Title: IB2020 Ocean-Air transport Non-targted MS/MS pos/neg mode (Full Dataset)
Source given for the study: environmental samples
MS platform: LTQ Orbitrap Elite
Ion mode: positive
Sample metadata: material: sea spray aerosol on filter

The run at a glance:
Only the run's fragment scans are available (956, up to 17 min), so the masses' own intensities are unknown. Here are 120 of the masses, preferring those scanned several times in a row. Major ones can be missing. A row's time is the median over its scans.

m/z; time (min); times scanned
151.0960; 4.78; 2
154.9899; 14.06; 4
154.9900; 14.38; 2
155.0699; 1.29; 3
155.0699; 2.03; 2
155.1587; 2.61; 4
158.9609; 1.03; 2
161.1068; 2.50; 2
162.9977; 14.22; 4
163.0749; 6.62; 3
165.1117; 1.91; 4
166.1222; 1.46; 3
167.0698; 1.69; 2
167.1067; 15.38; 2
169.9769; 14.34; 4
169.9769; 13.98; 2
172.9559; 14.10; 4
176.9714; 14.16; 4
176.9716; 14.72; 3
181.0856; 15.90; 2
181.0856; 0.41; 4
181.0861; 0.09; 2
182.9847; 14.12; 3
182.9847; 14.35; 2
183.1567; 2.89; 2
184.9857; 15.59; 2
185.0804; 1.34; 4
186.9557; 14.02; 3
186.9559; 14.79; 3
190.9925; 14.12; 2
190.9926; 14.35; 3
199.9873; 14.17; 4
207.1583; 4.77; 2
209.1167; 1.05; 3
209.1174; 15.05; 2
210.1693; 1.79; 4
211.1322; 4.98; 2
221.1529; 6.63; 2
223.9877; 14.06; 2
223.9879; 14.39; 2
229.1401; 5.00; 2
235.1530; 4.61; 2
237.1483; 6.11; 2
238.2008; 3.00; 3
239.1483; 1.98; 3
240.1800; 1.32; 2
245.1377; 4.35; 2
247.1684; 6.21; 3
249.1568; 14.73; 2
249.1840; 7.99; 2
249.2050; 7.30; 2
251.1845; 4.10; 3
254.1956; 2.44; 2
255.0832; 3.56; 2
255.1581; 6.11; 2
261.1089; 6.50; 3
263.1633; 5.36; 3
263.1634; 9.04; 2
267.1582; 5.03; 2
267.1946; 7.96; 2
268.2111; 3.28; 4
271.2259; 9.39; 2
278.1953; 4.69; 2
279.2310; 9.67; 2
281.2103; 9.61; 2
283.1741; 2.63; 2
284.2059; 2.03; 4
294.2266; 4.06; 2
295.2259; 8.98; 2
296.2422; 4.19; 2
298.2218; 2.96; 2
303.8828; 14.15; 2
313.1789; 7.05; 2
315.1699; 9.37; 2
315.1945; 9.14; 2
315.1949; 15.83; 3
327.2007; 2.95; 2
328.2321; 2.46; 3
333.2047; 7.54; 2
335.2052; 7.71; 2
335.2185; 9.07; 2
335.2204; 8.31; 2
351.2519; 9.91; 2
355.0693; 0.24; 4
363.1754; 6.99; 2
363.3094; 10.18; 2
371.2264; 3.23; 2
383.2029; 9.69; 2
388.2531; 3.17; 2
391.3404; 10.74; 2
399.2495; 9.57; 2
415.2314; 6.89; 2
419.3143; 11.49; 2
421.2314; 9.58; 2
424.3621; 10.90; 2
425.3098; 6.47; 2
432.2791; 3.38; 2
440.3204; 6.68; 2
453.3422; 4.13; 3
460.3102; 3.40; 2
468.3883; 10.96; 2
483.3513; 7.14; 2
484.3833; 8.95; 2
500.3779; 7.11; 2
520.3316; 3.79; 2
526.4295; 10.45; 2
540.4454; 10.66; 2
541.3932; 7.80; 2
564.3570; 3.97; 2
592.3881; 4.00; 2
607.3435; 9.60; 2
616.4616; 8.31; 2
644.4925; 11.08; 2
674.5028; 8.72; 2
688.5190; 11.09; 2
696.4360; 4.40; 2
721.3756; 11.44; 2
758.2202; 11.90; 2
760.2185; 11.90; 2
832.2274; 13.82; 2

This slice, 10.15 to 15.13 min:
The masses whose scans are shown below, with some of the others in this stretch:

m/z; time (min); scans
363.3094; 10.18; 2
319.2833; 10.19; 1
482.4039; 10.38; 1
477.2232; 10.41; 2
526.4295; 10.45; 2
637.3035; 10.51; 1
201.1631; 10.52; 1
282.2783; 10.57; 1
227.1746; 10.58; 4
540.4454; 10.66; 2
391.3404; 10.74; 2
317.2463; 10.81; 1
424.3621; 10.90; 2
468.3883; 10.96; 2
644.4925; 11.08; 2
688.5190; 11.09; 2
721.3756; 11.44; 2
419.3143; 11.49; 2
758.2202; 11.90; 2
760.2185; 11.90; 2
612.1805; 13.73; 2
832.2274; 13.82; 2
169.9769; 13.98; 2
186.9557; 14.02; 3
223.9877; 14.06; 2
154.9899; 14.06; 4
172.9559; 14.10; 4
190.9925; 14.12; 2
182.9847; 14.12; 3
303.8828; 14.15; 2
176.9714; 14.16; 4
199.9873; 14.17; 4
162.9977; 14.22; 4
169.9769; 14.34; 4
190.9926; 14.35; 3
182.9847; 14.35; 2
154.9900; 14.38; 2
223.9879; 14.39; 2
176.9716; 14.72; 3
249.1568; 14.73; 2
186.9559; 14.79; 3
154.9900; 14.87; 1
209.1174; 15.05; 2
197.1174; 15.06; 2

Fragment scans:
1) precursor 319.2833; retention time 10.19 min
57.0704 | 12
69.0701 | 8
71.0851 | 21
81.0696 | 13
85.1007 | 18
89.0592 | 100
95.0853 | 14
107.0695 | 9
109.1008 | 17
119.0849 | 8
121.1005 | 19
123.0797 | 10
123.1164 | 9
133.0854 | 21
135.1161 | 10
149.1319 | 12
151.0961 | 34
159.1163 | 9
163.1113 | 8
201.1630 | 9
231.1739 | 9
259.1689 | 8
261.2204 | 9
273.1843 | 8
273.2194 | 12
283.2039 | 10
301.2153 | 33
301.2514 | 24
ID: Likely Triethylene Glycol Monododecyl Ether, CCCCCCCCCCCCOCCOCCOCCO or a close isomer (C18H38O4, [M+H]+). Estimated probability 0.76. Class: Organooxygen compounds.
Peaks: 57.0704 C4H9+ | 69.0701 C5H9+ | 71.0851 C5H11+ | 81.0696 C6H9+ | 85.1007 C6H13+ | 95.0853 C7H11+ | 107.0695 C4H11O3+ | 109.1008 C8H13+ | 119.0849 C9H11+ | 121.1005 C9H13+ | 123.0797 C8H11O+ | 123.1164 C9H15+ | 135.1161 C10H15+ | 149.1319 C11H17+ | 151.0961 C6H15O4+

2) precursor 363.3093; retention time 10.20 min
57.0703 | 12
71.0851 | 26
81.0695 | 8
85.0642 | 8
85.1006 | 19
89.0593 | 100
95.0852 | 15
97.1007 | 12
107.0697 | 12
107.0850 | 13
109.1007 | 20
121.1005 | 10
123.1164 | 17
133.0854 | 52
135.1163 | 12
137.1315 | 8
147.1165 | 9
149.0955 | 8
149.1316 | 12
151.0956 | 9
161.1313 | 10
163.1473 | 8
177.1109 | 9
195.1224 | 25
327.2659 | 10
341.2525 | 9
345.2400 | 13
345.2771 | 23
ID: Likely 3,6,9,12-Tetraoxatetracosan-1-ol, CCCCCCCCCCCCOCCOCCOCCOCCO or a close isomer (C20H42O5, [M+H]+). Estimated probability 0.76. Class: Organooxygen compounds.
Peaks: 57.0703 C4H9+ | 71.0851 C5H11+ | 81.0695 C6H9+ | 85.0642 C5H9O+ | 85.1006 C6H13+ | 95.0852 C7H11+ | 97.1007 C7H13+ | 107.0697 C4H11O3+ | 107.0850 C8H11+ | 109.1007 C8H13+ | 121.1005 C9H13+ | 123.1164 C9H15+ | 135.1163 C10H15+ | 137.1315 C10H17+ | 147.1165 C11H15+ | 149.0955 C10H13O+ | 149.1316 C11H17+ | 151.0956 C6H15O4+ | 161.1313 C12H17+ | 163.1473 C12H19+ | 195.1224 C8H19O5+

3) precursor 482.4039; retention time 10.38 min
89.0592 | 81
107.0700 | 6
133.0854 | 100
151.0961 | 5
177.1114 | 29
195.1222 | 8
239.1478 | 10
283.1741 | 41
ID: Likely formula C25H52O7 ([M+NH4]+, ion C25H56NO7+). Estimated probability 0.89. Class: Organooxygen compounds.
Peaks: 107.0700 C4H11O3+ | 151.0961 C6H15O4+ | 195.1222 C8H19O5+ | 239.1478 C10H23O6+ | 283.1741 C12H27O7+
Candidates for C25H52O7 [M+NH4]+, with the chance of each: CCCCCCCCCCCCCOCCOCCOCCOCCOCCOCCO: 27% | CCCCCCCCCCCC(C)OCCOCCOCCOCCOCCOCCO (in silico): 8% | not listed: 65%

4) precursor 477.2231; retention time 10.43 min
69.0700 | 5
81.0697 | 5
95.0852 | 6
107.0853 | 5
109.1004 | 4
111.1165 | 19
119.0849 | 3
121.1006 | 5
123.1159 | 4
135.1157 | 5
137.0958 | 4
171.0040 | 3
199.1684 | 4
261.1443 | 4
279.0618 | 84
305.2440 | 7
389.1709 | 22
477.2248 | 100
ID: Likely formula C27H34O6 ([M+Na]+, ion C27H34NaO6+). A better scan would help confirm this. Estimated probability 0.81.
Peaks: 69.0700 C5H9+ | 81.0697 C6H9+ | 95.0852 C7H11+ | 107.0853 C8H11+ | 109.1004 C8H13+ | 111.1165 C8H15+ | 119.0849 C9H11+ | 121.1006 C9H13+ | 123.1159 C9H15+ | 135.1157 C10H15+ | 137.0958 C9H13O+ | 199.1684 C12H23O2+ | 261.1443 C14H22NaO3+ | 279.0618 C15H12NaO4+ | 389.1709 C23H26NaO4+ (loss of C4H8O2) | 477.2248 precursor
Candidates for C27H34O6 [M+Na]+, with the chance of each: CC(C)C(=O)OCC(C)(C)C(OC(=O)c1ccccc1C(=O)OCc1ccccc1)C(C)C: 40% | CCCC(=O)OCC(C)(C)C(OC(=O)c1ccccc1C(=O)OCc1ccccc1)C(C)C: 5% | CC(C)C(=O)OC(C)(C)CC(C)(C)COC(=O)c1ccccc1C(=O)OCc1ccccc1: 4% | CCC(OC(=O)c1ccccc1C(=O)OCc1ccccc1)C(C)C(C)(C)OC(=O)C(C)C: 3% | not listed: 48%

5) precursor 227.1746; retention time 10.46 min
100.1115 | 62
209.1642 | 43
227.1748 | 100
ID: [M+H]+ of C12H22N2O2; best candidate, uncertain: 1,8-diazacyclotetradecane-2,7-dione, O=C1CCCCC(=O)NCCCCCCN1. Estimated probability 0.65.
Peaks: 100.1115 C6H14N+ | 209.1642 C12H21N2O+ (loss of H2O) | 227.1748 precursor
Candidates for C12H22N2O2 [M+H]+, with the chance of each: 1,8-diazacyclotetradecane-2,7-dione, O=C1CCCCC(=O)NCCCCCCN1: 65% | not listed: 35%

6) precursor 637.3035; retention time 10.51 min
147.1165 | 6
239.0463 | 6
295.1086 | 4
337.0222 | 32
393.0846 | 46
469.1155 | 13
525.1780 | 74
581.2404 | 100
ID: Best ion formula, uncertain: C33H51O8P2+. Estimated probability 0.58.
Peaks: 147.1165 C11H15+ | 239.0463 C11H12O4P+ | 295.1086 C15H20O4P+ | 337.0222 C11H15O8P2+ | 393.0846 C15H23O8P2+ | 469.1155 C21H27O8P2+ | 525.1780 C25H35O8P2+ | 581.2404 C29H43O8P2+ (loss of C4H8)
Candidates for C33H50O8P2 [M+H]+, with the chance of each: CC(C)(C)c1ccc(OP2(=O)OCC3(CO2)COP(=O)(Oc2ccc(C(C)(C)C)cc2C(C)(C)C)OC3)c(C(C)(C)C)c1: 47% | not listed: 53%

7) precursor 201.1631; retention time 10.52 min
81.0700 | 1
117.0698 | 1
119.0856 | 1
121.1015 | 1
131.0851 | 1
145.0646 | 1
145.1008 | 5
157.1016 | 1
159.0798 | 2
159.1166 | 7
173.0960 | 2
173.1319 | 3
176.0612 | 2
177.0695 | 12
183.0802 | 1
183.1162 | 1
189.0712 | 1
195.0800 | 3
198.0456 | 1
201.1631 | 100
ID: Ion formula C15H21+; adduct and structure open.

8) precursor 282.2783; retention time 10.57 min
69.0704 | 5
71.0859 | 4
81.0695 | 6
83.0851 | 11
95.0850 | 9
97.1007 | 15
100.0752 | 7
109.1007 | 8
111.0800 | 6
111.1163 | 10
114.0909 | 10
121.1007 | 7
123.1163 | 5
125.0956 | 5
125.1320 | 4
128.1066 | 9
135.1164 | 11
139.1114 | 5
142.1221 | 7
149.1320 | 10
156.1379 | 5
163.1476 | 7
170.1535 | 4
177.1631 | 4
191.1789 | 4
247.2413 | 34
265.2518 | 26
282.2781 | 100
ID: A weak lead: FA 18:1 amide, C18H35NO, [M+H]+. Estimated probability 0.53.
Peaks: 69.0704 C5H9+ | 71.0859 C5H11+ | 81.0695 C6H9+ | 83.0851 C6H11+ | 95.0850 C7H11+ | 97.1007 C7H13+ | 100.0752 C5H10NO+ | 109.1007 C8H13+ | 111.0800 C7H11O+ | 111.1163 C8H15+ | 114.0909 C6H12NO+ | 121.1007 C9H13+ | 123.1163 C9H15+ | 125.0956 C8H13O+ | 125.1320 C9H17+ | 128.1066 C7H14NO+ | 135.1164 C10H15+ | 139.1114 C9H15O+ | 142.1221 C8H16NO+ | 149.1320 C11H17+ | 156.1379 C9H18NO+ | 170.1535 C10H20NO+ | 247.2413 C18H31+ (loss of H2O + NH3) | 265.2518 C18H33O+ (loss of NH3) | 282.2781 precursor

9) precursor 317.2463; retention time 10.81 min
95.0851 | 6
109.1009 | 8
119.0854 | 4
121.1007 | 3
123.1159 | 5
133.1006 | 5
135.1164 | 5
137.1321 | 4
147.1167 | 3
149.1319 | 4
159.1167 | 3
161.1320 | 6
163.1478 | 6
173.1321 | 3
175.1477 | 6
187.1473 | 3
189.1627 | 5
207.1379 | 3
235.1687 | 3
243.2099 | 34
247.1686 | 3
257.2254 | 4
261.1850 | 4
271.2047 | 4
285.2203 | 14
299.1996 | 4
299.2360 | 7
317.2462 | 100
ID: Ion formula C21H33O2+; adduct and structure open. Estimated probability 1.00.
Peaks: 95.0851 C7H11+ | 109.1009 C8H13+ | 119.0854 C9H11+ | 121.1007 C9H13+ | 123.1159 C9H15+ | 133.1006 C10H13+ | 135.1164 C10H15+ | 137.1321 C10H17+ | 147.1167 C11H15+ | 149.1319 C11H17+ | 159.1167 C12H15+ | 161.1320 C12H17+ | 163.1478 C12H19+ | 173.1321 C13H17+ | 175.1477 C13H19+ | 187.1473 C14H19+ | 189.1627 C14H21+ | 207.1379 C13H19O2+ | 235.1687 C15H23O2+ (loss of C6H10) | 243.2099 C18H27+ (loss of C3H6O2) | 247.1686 C16H23O2+ (loss of C5H10) | 257.2254 C19H29+ (loss of C2H4O2) | 271.2047 C19H27O+ (loss of C2H6O) | 285.2203 C20H29O+ (loss of CH4O) | 299.2360 C21H31O+ (loss of H2O) | 317.2462 precursor

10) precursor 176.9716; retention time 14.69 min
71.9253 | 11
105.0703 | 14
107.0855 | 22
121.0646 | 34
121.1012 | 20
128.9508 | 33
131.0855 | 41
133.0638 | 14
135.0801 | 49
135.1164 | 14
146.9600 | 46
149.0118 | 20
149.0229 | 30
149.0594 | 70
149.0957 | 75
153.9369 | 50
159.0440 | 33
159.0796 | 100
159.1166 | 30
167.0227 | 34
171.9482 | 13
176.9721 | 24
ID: Precursor loses CH2O to 146.9600.

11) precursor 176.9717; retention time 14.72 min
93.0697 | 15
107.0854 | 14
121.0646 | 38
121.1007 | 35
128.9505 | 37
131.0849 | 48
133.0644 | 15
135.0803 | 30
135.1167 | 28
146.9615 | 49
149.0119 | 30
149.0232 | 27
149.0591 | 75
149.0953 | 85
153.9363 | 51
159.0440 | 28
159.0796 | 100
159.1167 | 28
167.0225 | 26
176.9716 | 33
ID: Precursor loses CH2O to 146.9615.

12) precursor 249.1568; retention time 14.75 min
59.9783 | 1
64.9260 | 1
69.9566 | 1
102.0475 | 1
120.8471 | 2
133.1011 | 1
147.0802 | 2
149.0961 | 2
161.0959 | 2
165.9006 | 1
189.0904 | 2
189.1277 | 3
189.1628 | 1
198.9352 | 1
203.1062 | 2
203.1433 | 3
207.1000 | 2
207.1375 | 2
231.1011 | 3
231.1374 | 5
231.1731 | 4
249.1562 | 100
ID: Ion formula C12H22N2NaO2+; adduct and structure open. Another ion of the same compound would help confirm this.

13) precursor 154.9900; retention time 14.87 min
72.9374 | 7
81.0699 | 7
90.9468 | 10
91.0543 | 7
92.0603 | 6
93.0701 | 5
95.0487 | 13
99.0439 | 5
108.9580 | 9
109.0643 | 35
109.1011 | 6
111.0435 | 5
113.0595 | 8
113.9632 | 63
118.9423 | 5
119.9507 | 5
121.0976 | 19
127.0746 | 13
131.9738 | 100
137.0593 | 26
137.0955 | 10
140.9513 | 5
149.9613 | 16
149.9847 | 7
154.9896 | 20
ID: Reads as inorganic or metal-containing ion. Estimated probability 0.80.

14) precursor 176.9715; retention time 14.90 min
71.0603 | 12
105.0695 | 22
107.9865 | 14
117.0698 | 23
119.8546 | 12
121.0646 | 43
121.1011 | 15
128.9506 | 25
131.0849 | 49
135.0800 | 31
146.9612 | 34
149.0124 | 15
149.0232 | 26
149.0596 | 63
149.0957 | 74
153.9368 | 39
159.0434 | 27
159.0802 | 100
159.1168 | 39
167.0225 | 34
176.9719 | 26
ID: Precursor loses CH2O to 146.9612.

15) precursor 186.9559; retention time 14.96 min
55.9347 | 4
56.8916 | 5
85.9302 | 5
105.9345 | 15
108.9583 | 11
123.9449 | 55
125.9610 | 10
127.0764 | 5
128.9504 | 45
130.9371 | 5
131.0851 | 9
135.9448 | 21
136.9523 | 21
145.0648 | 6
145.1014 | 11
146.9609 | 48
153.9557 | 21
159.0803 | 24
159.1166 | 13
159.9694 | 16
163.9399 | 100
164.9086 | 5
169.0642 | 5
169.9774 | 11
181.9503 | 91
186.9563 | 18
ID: Reads as inorganic or metal-containing ion. Estimated probability 0.80.

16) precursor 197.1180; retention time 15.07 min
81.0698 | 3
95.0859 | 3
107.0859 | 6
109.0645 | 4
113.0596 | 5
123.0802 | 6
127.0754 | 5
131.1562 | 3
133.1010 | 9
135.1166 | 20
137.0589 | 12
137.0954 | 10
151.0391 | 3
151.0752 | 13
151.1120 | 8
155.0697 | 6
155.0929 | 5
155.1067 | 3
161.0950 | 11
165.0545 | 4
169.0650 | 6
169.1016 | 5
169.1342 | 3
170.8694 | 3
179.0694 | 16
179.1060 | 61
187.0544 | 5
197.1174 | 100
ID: Precursor loses CH2O2 to 151.1120, C2H6O to 151.0752, CH2O2 + H2O to 133.1010. Small ions: 155.0697 C8H11O3+, 151.0752 C9H11O2+, 137.0954 C9H13O+, 135.1166 C10H15+, 133.1010 C10H13+, 123.0802 C8H11O+, 113.0596 C6H9O2+, 109.0645 C7H9O+, 81.0698 C6H9+.

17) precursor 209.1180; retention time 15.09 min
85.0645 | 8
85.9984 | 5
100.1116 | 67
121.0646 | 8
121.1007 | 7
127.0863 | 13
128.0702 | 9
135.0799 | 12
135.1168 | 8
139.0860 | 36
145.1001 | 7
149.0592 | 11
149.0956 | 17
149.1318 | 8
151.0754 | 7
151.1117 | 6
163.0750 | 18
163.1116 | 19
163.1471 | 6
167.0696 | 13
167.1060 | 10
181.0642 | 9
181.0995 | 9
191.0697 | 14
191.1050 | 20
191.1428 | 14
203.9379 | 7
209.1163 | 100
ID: Precursor loses CH2O2 to 163.1116, C2H6O to 163.0750, C2H2O3 to 135.1168. Small ions: 167.1060 C10H15O2+, 167.0696 C9H11O3+, 163.1116 C11H15O+, 149.1318 C11H17+, 149.0956 C10H13O+, 145.1001 C11H13+, 135.1168 C10H15+, 135.0799 C9H11O+, 121.1007 C9H13+, 121.0646 C8H9O+, 85.0645 C5H9O+.

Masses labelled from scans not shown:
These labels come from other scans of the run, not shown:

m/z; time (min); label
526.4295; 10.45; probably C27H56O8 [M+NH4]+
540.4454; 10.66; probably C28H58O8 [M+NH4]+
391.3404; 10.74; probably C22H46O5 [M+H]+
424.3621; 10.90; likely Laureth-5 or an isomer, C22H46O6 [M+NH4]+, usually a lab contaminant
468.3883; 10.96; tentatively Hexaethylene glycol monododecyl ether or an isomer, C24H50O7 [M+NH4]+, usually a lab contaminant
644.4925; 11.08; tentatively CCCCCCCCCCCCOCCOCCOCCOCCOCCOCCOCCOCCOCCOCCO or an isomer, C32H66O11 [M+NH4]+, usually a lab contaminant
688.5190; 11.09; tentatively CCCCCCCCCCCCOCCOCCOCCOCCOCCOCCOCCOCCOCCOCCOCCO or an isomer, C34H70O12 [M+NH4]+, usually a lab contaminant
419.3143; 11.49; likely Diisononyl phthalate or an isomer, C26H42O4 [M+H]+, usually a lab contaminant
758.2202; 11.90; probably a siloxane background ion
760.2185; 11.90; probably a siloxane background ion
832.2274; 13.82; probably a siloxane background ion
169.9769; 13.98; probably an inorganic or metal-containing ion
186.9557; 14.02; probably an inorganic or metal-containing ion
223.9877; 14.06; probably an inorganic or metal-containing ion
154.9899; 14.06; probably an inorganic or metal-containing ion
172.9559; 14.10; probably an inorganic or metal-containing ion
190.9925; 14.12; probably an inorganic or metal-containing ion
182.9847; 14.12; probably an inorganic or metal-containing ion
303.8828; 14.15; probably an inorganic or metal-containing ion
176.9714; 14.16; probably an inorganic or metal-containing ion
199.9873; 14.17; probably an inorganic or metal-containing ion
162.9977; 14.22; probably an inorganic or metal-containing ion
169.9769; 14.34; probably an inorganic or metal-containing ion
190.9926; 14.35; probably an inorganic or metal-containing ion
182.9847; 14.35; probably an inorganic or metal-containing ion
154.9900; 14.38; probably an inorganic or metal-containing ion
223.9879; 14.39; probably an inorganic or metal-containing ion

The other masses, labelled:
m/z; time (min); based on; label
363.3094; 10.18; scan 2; likely 3,6,9,12-Tetraoxatetracosan-1-ol or an isomer, C20H42O5 [M+H]+, usually a lab contaminant
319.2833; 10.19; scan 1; likely Triethylene Glycol Monododecyl Ether or an isomer, C18H38O4 [M+H]+, usually a lab contaminant
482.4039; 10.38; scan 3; probably C25H52O7 [M+NH4]+
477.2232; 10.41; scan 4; probably C27H34O6 [M+Na]+
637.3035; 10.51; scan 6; tentatively C33H51O8P2+
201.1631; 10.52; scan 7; probably C15H21+
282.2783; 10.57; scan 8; tentatively FA 18:1 amide, C18H35NO [M+H]+, usually a lab contaminant
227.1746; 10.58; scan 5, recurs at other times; tentatively 1,8-diazacyclotetradecane-2,7-dione, C12H22N2O2 [M+H]+, usually a lab contaminant (perhaps background, or a peak's tail)
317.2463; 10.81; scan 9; C21H33O2+
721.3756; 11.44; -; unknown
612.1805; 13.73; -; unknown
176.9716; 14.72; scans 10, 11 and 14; unknown
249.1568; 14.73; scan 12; probably C12H22N2NaO2+
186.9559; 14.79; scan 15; probably an inorganic or metal-containing ion
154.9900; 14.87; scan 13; probably an inorganic or metal-containing ion
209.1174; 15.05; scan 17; unknown
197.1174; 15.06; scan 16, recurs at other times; unknown (perhaps background, or a peak's tail)